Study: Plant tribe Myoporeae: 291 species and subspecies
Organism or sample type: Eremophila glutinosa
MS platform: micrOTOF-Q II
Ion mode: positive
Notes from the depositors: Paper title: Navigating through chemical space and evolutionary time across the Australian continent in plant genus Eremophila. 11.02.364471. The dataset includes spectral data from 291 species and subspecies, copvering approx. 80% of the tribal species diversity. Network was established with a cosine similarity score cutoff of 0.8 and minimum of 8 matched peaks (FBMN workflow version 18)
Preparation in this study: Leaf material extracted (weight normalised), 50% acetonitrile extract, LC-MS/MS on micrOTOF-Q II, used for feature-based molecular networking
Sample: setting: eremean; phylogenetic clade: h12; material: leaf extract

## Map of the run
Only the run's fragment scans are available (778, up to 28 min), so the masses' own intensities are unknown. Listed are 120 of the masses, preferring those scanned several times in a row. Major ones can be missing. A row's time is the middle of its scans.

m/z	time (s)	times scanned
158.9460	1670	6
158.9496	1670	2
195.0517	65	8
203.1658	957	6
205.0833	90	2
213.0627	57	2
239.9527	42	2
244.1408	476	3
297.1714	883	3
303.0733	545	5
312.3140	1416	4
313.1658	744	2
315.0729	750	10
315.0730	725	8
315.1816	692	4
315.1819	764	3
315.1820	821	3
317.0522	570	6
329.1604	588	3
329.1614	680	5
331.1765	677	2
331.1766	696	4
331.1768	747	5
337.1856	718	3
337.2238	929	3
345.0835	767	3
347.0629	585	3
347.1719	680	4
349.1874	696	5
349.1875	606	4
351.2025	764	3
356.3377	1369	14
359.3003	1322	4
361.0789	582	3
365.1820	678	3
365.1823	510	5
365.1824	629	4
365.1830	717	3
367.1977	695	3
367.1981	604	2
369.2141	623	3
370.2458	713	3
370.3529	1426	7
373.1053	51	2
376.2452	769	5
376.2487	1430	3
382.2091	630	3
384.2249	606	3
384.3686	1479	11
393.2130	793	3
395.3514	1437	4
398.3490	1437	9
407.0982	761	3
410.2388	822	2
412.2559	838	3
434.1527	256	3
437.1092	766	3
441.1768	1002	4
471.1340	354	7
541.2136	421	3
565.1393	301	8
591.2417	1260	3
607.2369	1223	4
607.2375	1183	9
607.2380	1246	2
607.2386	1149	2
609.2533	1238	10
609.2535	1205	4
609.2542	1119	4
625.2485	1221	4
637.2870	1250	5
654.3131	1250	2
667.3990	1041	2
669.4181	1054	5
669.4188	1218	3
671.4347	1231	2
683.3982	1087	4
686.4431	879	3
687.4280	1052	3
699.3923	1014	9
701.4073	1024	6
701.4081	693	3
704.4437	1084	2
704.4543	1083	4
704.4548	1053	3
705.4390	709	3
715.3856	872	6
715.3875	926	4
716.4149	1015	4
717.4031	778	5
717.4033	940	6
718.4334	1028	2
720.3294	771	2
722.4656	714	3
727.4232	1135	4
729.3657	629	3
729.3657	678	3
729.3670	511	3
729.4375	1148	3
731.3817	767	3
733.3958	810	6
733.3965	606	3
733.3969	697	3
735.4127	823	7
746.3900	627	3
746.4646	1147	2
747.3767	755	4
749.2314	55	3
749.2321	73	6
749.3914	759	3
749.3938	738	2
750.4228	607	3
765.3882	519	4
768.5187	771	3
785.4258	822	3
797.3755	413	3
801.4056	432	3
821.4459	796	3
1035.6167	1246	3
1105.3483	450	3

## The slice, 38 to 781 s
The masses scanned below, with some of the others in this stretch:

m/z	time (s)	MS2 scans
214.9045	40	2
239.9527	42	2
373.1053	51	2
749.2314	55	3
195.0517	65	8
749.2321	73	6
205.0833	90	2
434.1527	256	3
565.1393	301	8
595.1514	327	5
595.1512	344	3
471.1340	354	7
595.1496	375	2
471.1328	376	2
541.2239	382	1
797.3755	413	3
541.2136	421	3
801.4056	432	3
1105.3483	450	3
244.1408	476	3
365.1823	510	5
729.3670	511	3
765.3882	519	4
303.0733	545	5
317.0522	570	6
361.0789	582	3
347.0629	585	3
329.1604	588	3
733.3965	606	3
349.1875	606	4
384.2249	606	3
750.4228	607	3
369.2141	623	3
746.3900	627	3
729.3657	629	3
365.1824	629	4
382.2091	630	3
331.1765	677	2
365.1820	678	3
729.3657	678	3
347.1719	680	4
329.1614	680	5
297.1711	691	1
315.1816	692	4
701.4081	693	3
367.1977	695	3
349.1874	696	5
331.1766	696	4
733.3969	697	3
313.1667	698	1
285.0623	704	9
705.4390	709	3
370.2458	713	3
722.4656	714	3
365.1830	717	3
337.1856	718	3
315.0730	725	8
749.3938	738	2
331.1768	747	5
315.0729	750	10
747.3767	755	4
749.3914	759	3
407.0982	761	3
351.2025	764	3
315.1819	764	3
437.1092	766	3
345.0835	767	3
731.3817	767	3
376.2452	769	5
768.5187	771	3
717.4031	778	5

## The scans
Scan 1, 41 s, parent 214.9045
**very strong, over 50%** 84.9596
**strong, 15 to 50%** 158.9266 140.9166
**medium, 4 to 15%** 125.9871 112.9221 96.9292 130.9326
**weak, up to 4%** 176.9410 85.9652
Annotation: Likely inorganic or metal-containing ion. (p = 0.80)

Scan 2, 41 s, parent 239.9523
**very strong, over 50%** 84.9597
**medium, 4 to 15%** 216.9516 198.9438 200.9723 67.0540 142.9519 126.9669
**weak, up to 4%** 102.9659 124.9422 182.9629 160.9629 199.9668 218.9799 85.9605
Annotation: Likely inorganic or metal-containing ion. (p = 0.80)

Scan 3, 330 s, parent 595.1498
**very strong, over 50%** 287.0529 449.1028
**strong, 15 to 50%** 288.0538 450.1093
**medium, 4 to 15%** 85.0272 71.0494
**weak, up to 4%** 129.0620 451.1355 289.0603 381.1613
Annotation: Likely formula C30H26O13 ([M+H]+, ion C30H27O13+). (p = 0.73). Likely class: Flavonoids.
Structure candidates for C30H26O13 [M+H]+, most likely first:
Tiliroside, O=C(C=Cc1ccc(O)cc1)OCC1OC(Oc2c(-c3ccc(O)cc3)oc3cc(O)cc(O)c3c2=O)C(O)C(O)C1O: 0.10
buddlenoid A, O=C(C=Cc1ccc(O)cc1)OCC1OC(Oc2cc(O)c3c(=O)c(O)c(-c4ccc(O)cc4)oc3c2)C(O)C(O)C1O: 0.05
O=C(C=Cc1ccc(O)cc1)OCC1OC(Oc2cc3c(O)cc(=O)cc-3oc2-c2ccc(O)c(O)c2)C(O)C(O)C1O: 0.04
7-O-(4-Hydroxycinnamoyl) astragalin, O=C(C=Cc1ccc(O)cc1)Oc1cc(O)c2c(=O)c(OC3OC(CO)C(O)C(O)C3O)c(-c3ccc(O)cc3)oc2c1: 0.03
not listed: 0.78
Peak formulas, by exact mass:
287.0529: C15H11O6+
85.0272: C4H5O2+
71.0494: C4H7O+

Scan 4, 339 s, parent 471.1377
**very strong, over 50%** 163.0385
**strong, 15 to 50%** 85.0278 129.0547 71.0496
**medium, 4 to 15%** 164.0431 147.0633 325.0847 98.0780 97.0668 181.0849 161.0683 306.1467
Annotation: Likely metal adduct ion. (p = 0.58)

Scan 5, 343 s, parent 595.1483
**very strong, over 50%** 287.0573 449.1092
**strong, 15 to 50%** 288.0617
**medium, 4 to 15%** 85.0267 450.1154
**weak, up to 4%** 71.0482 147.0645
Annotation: Likely formula C30H26O13 ([M+H]+, ion C30H27O13+). (p = 0.73). Likely class: Flavonoids.
Structure candidates for C30H26O13 [M+H]+, most likely first:
Tiliroside, O=C(C=Cc1ccc(O)cc1)OCC1OC(Oc2c(-c3ccc(O)cc3)oc3cc(O)cc(O)c3c2=O)C(O)C(O)C1O: 0.10
buddlenoid A, O=C(C=Cc1ccc(O)cc1)OCC1OC(Oc2cc(O)c3c(=O)c(O)c(-c4ccc(O)cc4)oc3c2)C(O)C(O)C1O: 0.05
O=C(C=Cc1ccc(O)cc1)OCC1OC(Oc2cc3c(O)cc(=O)cc-3oc2-c2ccc(O)c(O)c2)C(O)C(O)C1O: 0.04
7-O-(4-Hydroxycinnamoyl) astragalin, O=C(C=Cc1ccc(O)cc1)Oc1cc(O)c2c(=O)c(OC3OC(CO)C(O)C(O)C3O)c(-c3ccc(O)cc3)oc2c1: 0.03
not listed: 0.78
Peak formulas, by exact mass:
449.1092: C21H21O11+
85.0267: C4H5O2+

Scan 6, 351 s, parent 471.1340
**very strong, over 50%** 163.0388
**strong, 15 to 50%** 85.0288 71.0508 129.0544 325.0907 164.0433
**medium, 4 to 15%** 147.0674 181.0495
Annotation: Likely metal adduct ion. (p = 0.58)

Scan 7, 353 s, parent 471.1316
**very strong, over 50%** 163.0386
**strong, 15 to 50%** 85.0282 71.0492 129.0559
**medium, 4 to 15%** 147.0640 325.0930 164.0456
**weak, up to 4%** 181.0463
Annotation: Likely metal adduct ion. (p = 0.58)

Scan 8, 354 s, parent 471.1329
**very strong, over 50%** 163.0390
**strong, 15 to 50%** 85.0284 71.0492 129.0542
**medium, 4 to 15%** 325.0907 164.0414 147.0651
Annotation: Likely metal adduct ion. (p = 0.58)

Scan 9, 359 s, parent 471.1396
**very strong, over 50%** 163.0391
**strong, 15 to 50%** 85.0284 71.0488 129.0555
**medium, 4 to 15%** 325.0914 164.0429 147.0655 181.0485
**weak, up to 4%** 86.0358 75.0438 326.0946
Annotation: Likely metal adduct ion. (p = 0.58)

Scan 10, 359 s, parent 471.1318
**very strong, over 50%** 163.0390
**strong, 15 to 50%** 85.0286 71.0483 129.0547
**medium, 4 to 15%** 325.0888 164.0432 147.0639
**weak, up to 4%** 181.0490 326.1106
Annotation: Likely metal adduct ion. (p = 0.58)

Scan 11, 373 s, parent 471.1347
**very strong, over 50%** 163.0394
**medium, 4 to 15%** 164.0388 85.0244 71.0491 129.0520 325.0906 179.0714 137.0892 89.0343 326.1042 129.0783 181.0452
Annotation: Likely metal adduct ion. (p = 0.58)

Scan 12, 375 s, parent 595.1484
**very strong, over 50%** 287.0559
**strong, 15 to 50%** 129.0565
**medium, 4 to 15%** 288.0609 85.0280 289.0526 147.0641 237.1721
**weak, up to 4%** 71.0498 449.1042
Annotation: Tentatively Tiliroside, O=C(C=Cc1ccc(O)cc1)OCC1OC(Oc2c(-c3ccc(O)cc3)oc3cc(O)cc(O)c3c2=O)C(O)C(O)C1O or a related isomer (C30H26O13, [M+H]+). (p = 0.66). Likely class: Flavonoids.
Structure candidates for C30H26O13 [M+H]+, most likely first:
Tiliroside, O=C(C=Cc1ccc(O)cc1)OCC1OC(Oc2c(-c3ccc(O)cc3)oc3cc(O)cc(O)c3c2=O)C(O)C(O)C1O: 0.38
not listed: 0.62
Peak formulas, by exact mass:
287.0559: C15H11O6+
147.0641: C6H11O4+
85.0280: C4H5O2+

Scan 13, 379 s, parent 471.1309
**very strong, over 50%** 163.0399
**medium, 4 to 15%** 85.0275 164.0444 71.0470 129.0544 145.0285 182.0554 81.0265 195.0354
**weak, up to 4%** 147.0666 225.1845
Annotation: Likely metal adduct ion. (p = 0.58)

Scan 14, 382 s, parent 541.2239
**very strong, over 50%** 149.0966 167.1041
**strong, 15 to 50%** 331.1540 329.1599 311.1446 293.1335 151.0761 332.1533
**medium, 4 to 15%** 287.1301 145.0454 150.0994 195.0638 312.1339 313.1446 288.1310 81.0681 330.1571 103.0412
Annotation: Ion formula probably C26H37O12+. (p = 0.60).
Peak formulas, by exact mass:
331.1540: C19H23O5+
329.1599: C16H25O7+
313.1446: C19H21O4+
293.1335: C23H17+
195.0638: C10H11O4+
151.0761: C9H11O2+
149.0966: C10H13O+
81.0681: C6H9+

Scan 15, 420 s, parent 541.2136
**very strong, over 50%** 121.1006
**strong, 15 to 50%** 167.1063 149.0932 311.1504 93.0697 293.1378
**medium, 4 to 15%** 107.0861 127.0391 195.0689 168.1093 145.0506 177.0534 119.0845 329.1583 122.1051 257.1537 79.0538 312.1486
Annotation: Ion formula probably C22H37O15+. This ion alone may not settle the call. (p = 0.64).
Peak formulas, by exact mass:
329.1583: C16H25O7+
311.1504: C16H23O6+
293.1378: C16H21O5+
257.1537: C17H21O2+
177.0534: C10H9O3+
167.1063: C10H15O2+
145.0506: C6H9O4+
127.0391: C6H7O3+
121.1006: C9H13+
119.0845: C9H11+
107.0861: C8H11+
93.0697: C7H9+
79.0538: C6H7+

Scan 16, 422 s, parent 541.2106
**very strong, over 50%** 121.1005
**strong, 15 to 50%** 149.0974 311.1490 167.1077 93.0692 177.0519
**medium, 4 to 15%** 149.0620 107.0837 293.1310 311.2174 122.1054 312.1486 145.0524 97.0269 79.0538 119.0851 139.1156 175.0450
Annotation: Ion formula probably C22H37O15+. This ion alone may not settle the call. (p = 0.80).
Peak formulas, by exact mass:
311.1490: C16H23O6+
167.1077: C10H15O2+
149.0974: C10H13O+
121.1005: C9H13+
119.0851: C9H11+
107.0837: C8H11+
97.0269: C5H5O2+
93.0692: C7H9+
79.0538: C6H7+

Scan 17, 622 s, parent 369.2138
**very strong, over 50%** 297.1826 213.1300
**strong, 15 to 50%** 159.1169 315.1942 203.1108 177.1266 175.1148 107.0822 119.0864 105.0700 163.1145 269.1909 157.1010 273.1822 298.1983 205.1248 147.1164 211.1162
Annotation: Ion formula probably C19H35ClNaO3+. The call may need more than this one scan. Much of the strong signal is not assigned to this ion.

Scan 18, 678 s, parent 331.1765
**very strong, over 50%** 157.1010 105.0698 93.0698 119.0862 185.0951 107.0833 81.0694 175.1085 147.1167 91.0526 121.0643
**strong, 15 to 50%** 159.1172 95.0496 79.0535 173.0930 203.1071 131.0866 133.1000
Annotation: Ion formula probably C16H27O7+. The call may need more than this one scan. (p = 0.53).
Peak formulas, by exact mass:
203.1071: C13H15O2+
185.0951: C13H13O+
159.1172: C12H15+
157.1010: C12H13+
147.1167: C11H15+
133.1000: C10H13+
131.0866: C10H11+
121.0643: C8H9O+
119.0862: C9H11+
105.0698: C8H9+
95.0496: C6H7O+
93.0698: C7H9+
91.0526: C7H7+
81.0694: C6H9+
79.0535: C6H7+

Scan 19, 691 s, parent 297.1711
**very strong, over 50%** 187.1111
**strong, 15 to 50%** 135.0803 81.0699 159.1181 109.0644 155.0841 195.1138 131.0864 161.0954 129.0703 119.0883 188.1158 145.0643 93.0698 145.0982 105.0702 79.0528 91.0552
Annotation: Ion formula probably C16H25O5+. (p = 0.80).
Peak formulas, by exact mass:
187.1111: C13H15O+
161.0954: C11H13O+
159.1181: C12H15+
155.0841: C12H11+
145.0643: C10H9O+
135.0803: C9H11O+
131.0864: C10H11+
129.0703: C10H9+
109.0644: C7H9O+
105.0702: C8H9+
93.0698: C7H9+
91.0552: C7H7+
81.0699: C6H9+
79.0528: C6H7+

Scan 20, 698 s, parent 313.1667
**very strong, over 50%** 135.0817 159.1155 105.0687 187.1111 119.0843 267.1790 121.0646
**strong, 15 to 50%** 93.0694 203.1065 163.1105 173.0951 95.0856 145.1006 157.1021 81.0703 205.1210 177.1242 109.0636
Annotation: Ion formula probably C16H25O6+. (p = 0.54).
Peak formulas, by exact mass:
205.1210: C13H17O2+
203.1065: C13H15O2+
187.1111: C13H15O+
163.1105: C11H15O+
159.1155: C12H15+
157.1021: C12H13+
145.1006: C11H13+
135.0817: C9H11O+
121.0646: C8H9O+
119.0843: C9H11+
109.0636: C7H9O+
105.0687: C8H9+
95.0856: C7H11+
93.0694: C7H9+
81.0703: C6H9+

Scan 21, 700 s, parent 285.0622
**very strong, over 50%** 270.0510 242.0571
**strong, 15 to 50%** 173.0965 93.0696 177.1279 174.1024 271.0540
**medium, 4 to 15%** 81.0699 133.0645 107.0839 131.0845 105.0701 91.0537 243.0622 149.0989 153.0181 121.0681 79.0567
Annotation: Ion formula probably C16H10N2NaO2+.

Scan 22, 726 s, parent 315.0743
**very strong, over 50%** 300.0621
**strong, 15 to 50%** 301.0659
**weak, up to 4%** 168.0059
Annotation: Likely metal adduct ion. (p = 0.62)

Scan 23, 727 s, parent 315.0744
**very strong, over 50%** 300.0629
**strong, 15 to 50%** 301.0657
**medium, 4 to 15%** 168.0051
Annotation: Likely metal adduct ion. (p = 0.62)

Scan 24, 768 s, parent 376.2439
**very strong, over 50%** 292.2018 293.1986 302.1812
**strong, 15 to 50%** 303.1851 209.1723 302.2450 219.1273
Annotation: Ion formula probably C22H34NO4+. This scan alone may not settle the call. (p = 0.72)

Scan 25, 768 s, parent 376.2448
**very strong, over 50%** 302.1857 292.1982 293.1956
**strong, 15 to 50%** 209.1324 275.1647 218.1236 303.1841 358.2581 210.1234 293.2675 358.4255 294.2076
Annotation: Ion formula probably C22H34NO4+. This scan alone may not settle the call. (p = 0.79).
Peak formulas, by exact mass:
294.2076: C17H28NO3+ loss of C5H6O
275.1647: C17H23O3+

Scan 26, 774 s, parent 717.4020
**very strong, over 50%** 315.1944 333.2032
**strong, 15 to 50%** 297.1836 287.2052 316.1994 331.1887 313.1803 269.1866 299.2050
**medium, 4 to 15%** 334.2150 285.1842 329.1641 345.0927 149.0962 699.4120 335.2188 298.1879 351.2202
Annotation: Ion formula probably C36H61O14+. This scan alone may not settle the call. (p = 0.71).
Peak formulas, by exact mass:
351.2202: C20H31O5+
335.2188: C20H31O4+
333.2032: C20H29O4+
331.1887: C20H27O4+
315.1944: C20H27O3+
313.1803: C20H25O3+
297.1836: C20H25O2+
285.1842: C19H25O2+
269.1866: C19H25O+
149.0962: C10H13O+

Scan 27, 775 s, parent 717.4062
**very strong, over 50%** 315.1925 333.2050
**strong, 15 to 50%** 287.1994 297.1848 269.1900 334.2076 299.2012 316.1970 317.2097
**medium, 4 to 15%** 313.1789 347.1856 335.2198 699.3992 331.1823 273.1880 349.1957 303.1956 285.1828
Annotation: Ion formula probably C36H61O14+. (p = 0.73).
Structure candidates for C36H60O14 [M+H]+, most likely first:
Aldgamycin N, COC1C(OCC2C=CCCC(=O)C(C)(O)CC(C)C(OC3OC(C)CC(O)(C(C)O)C3O)C(C)C=CC(=O)OC2C)OC(C)C(O)C1OC: 0.15
not listed: 0.85
Peak formulas, by exact mass:
699.3992: C36H59O13+ loss of H2O
349.1957: C27H25+
347.1856: C20H27O5+
335.2198: C20H31O4+
333.2050: C20H29O4+
317.2097: C20H29O3+
315.1925: C20H27O3+
313.1789: C20H25O3+
303.1956: C19H27O3+
299.2012: C20H27O2+
297.1848: C20H25O2+
287.1994: C19H27O2+
285.1828: C19H25O2+
269.1900: C19H25O+

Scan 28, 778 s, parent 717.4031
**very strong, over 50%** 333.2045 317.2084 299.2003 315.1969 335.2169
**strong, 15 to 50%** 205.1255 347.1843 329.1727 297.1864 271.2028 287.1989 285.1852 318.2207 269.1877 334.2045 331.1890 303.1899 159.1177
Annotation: Ion formula probably C36H61O14+. This scan alone may not settle the call. (p = 0.71).
Peak formulas, by exact mass:
347.1843: C20H27O5+
333.2045: C20H29O4+
331.1890: C20H27O4+
329.1727: C20H25O4+
317.2084: C20H29O3+
315.1969: C20H27O3+
299.2003: C20H27O2+
297.1864: C20H25O2+
287.1989: C19H27O2+
285.1852: C19H25O2+
271.2028: C19H27O+
269.1877: C19H25O+
159.1177: C12H15+

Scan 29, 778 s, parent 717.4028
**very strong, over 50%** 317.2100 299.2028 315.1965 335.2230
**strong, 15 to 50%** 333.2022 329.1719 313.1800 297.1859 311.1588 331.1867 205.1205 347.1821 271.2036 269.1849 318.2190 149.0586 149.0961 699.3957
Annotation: Ion formula probably C36H61O14+. This scan alone may not settle the call. (p = 0.71).
Peak formulas, by exact mass:
699.3957: C36H59O13+ loss of H2O
335.2230: C20H31O4+
333.2022: C20H29O4+
331.1867: C20H27O4+
329.1719: C20H25O4+
317.2100: C20H29O3+
315.1965: C20H27O3+
313.1800: C20H25O3+
299.2028: C20H27O2+
297.1859: C20H25O2+
271.2036: C19H27O+
205.1205: C13H17O2+
149.0961: C10H13O+
149.0586: C9H9O2+

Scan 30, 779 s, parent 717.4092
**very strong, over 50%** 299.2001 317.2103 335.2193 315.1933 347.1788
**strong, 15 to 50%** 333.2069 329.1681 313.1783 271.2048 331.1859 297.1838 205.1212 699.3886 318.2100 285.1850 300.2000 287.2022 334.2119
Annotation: Ion formula probably C36H61O14+. This scan alone may not settle the call. (p = 0.70).
Peak formulas, by exact mass:
699.3886: C36H59O13+ loss of H2O
347.1788: C27H23+
335.2193: C20H31O4+
333.2069: C20H29O4+
317.2103: C20H29O3+
315.1933: C20H27O3+
313.1783: C20H25O3+
299.2001: C20H27O2+
297.1838: C20H25O2+
287.2022: C19H27O2+
285.1850: C19H25O2+
271.2048: C19H27O+
205.1212: C13H17O2+

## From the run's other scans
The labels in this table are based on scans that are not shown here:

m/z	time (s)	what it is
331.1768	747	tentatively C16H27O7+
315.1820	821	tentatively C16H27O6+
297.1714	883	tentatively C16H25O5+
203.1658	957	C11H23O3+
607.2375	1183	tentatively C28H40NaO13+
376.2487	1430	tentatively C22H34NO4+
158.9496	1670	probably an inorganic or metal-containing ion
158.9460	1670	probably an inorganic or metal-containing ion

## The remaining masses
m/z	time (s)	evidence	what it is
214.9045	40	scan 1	probably an inorganic or metal-containing ion
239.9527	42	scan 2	probably an inorganic or metal-containing ion
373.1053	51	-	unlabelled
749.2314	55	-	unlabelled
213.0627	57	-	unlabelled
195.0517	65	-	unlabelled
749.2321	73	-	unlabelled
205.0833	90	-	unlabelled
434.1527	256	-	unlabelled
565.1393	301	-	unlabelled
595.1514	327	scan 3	probably C30H26O13 [M+H]+
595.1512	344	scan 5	probably C30H26O13 [M+H]+
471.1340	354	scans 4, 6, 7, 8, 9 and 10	probably a metal adduct ion
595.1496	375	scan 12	tentatively Tiliroside or an isomer, C30H26O13 [M+H]+
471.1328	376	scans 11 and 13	probably a metal adduct ion
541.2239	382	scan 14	tentatively C26H37O12+
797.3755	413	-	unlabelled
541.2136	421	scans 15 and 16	tentatively C22H37O15+
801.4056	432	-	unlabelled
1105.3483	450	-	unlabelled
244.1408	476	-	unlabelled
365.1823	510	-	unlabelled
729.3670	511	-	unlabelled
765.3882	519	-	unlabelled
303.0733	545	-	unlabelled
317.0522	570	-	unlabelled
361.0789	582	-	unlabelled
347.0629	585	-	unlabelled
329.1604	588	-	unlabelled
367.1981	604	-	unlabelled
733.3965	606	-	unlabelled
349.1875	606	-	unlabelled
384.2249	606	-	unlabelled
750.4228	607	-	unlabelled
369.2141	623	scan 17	tentatively C19H35ClNaO3+ (the spectrum may be mixed)
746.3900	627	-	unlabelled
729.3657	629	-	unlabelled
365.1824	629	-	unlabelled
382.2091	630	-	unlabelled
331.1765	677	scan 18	tentatively C16H27O7+
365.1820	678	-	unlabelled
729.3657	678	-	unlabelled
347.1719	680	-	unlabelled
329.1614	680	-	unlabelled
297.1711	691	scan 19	tentatively C16H25O5+
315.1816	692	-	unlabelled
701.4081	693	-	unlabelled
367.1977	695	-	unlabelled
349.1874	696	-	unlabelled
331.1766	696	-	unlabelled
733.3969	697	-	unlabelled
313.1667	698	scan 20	tentatively C16H25O6+
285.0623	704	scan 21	tentatively C16H10N2NaO2+
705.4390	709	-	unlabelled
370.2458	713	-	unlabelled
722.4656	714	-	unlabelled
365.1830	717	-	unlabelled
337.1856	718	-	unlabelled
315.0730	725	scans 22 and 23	probably a metal adduct ion
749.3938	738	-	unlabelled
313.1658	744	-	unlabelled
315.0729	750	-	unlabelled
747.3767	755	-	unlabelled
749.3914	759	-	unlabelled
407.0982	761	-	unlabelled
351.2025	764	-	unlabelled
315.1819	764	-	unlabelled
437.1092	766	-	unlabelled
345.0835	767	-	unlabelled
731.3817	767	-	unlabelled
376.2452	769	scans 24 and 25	tentatively C22H34NO4+
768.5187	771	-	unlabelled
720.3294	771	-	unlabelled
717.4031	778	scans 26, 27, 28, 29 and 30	tentatively C36H61O14+
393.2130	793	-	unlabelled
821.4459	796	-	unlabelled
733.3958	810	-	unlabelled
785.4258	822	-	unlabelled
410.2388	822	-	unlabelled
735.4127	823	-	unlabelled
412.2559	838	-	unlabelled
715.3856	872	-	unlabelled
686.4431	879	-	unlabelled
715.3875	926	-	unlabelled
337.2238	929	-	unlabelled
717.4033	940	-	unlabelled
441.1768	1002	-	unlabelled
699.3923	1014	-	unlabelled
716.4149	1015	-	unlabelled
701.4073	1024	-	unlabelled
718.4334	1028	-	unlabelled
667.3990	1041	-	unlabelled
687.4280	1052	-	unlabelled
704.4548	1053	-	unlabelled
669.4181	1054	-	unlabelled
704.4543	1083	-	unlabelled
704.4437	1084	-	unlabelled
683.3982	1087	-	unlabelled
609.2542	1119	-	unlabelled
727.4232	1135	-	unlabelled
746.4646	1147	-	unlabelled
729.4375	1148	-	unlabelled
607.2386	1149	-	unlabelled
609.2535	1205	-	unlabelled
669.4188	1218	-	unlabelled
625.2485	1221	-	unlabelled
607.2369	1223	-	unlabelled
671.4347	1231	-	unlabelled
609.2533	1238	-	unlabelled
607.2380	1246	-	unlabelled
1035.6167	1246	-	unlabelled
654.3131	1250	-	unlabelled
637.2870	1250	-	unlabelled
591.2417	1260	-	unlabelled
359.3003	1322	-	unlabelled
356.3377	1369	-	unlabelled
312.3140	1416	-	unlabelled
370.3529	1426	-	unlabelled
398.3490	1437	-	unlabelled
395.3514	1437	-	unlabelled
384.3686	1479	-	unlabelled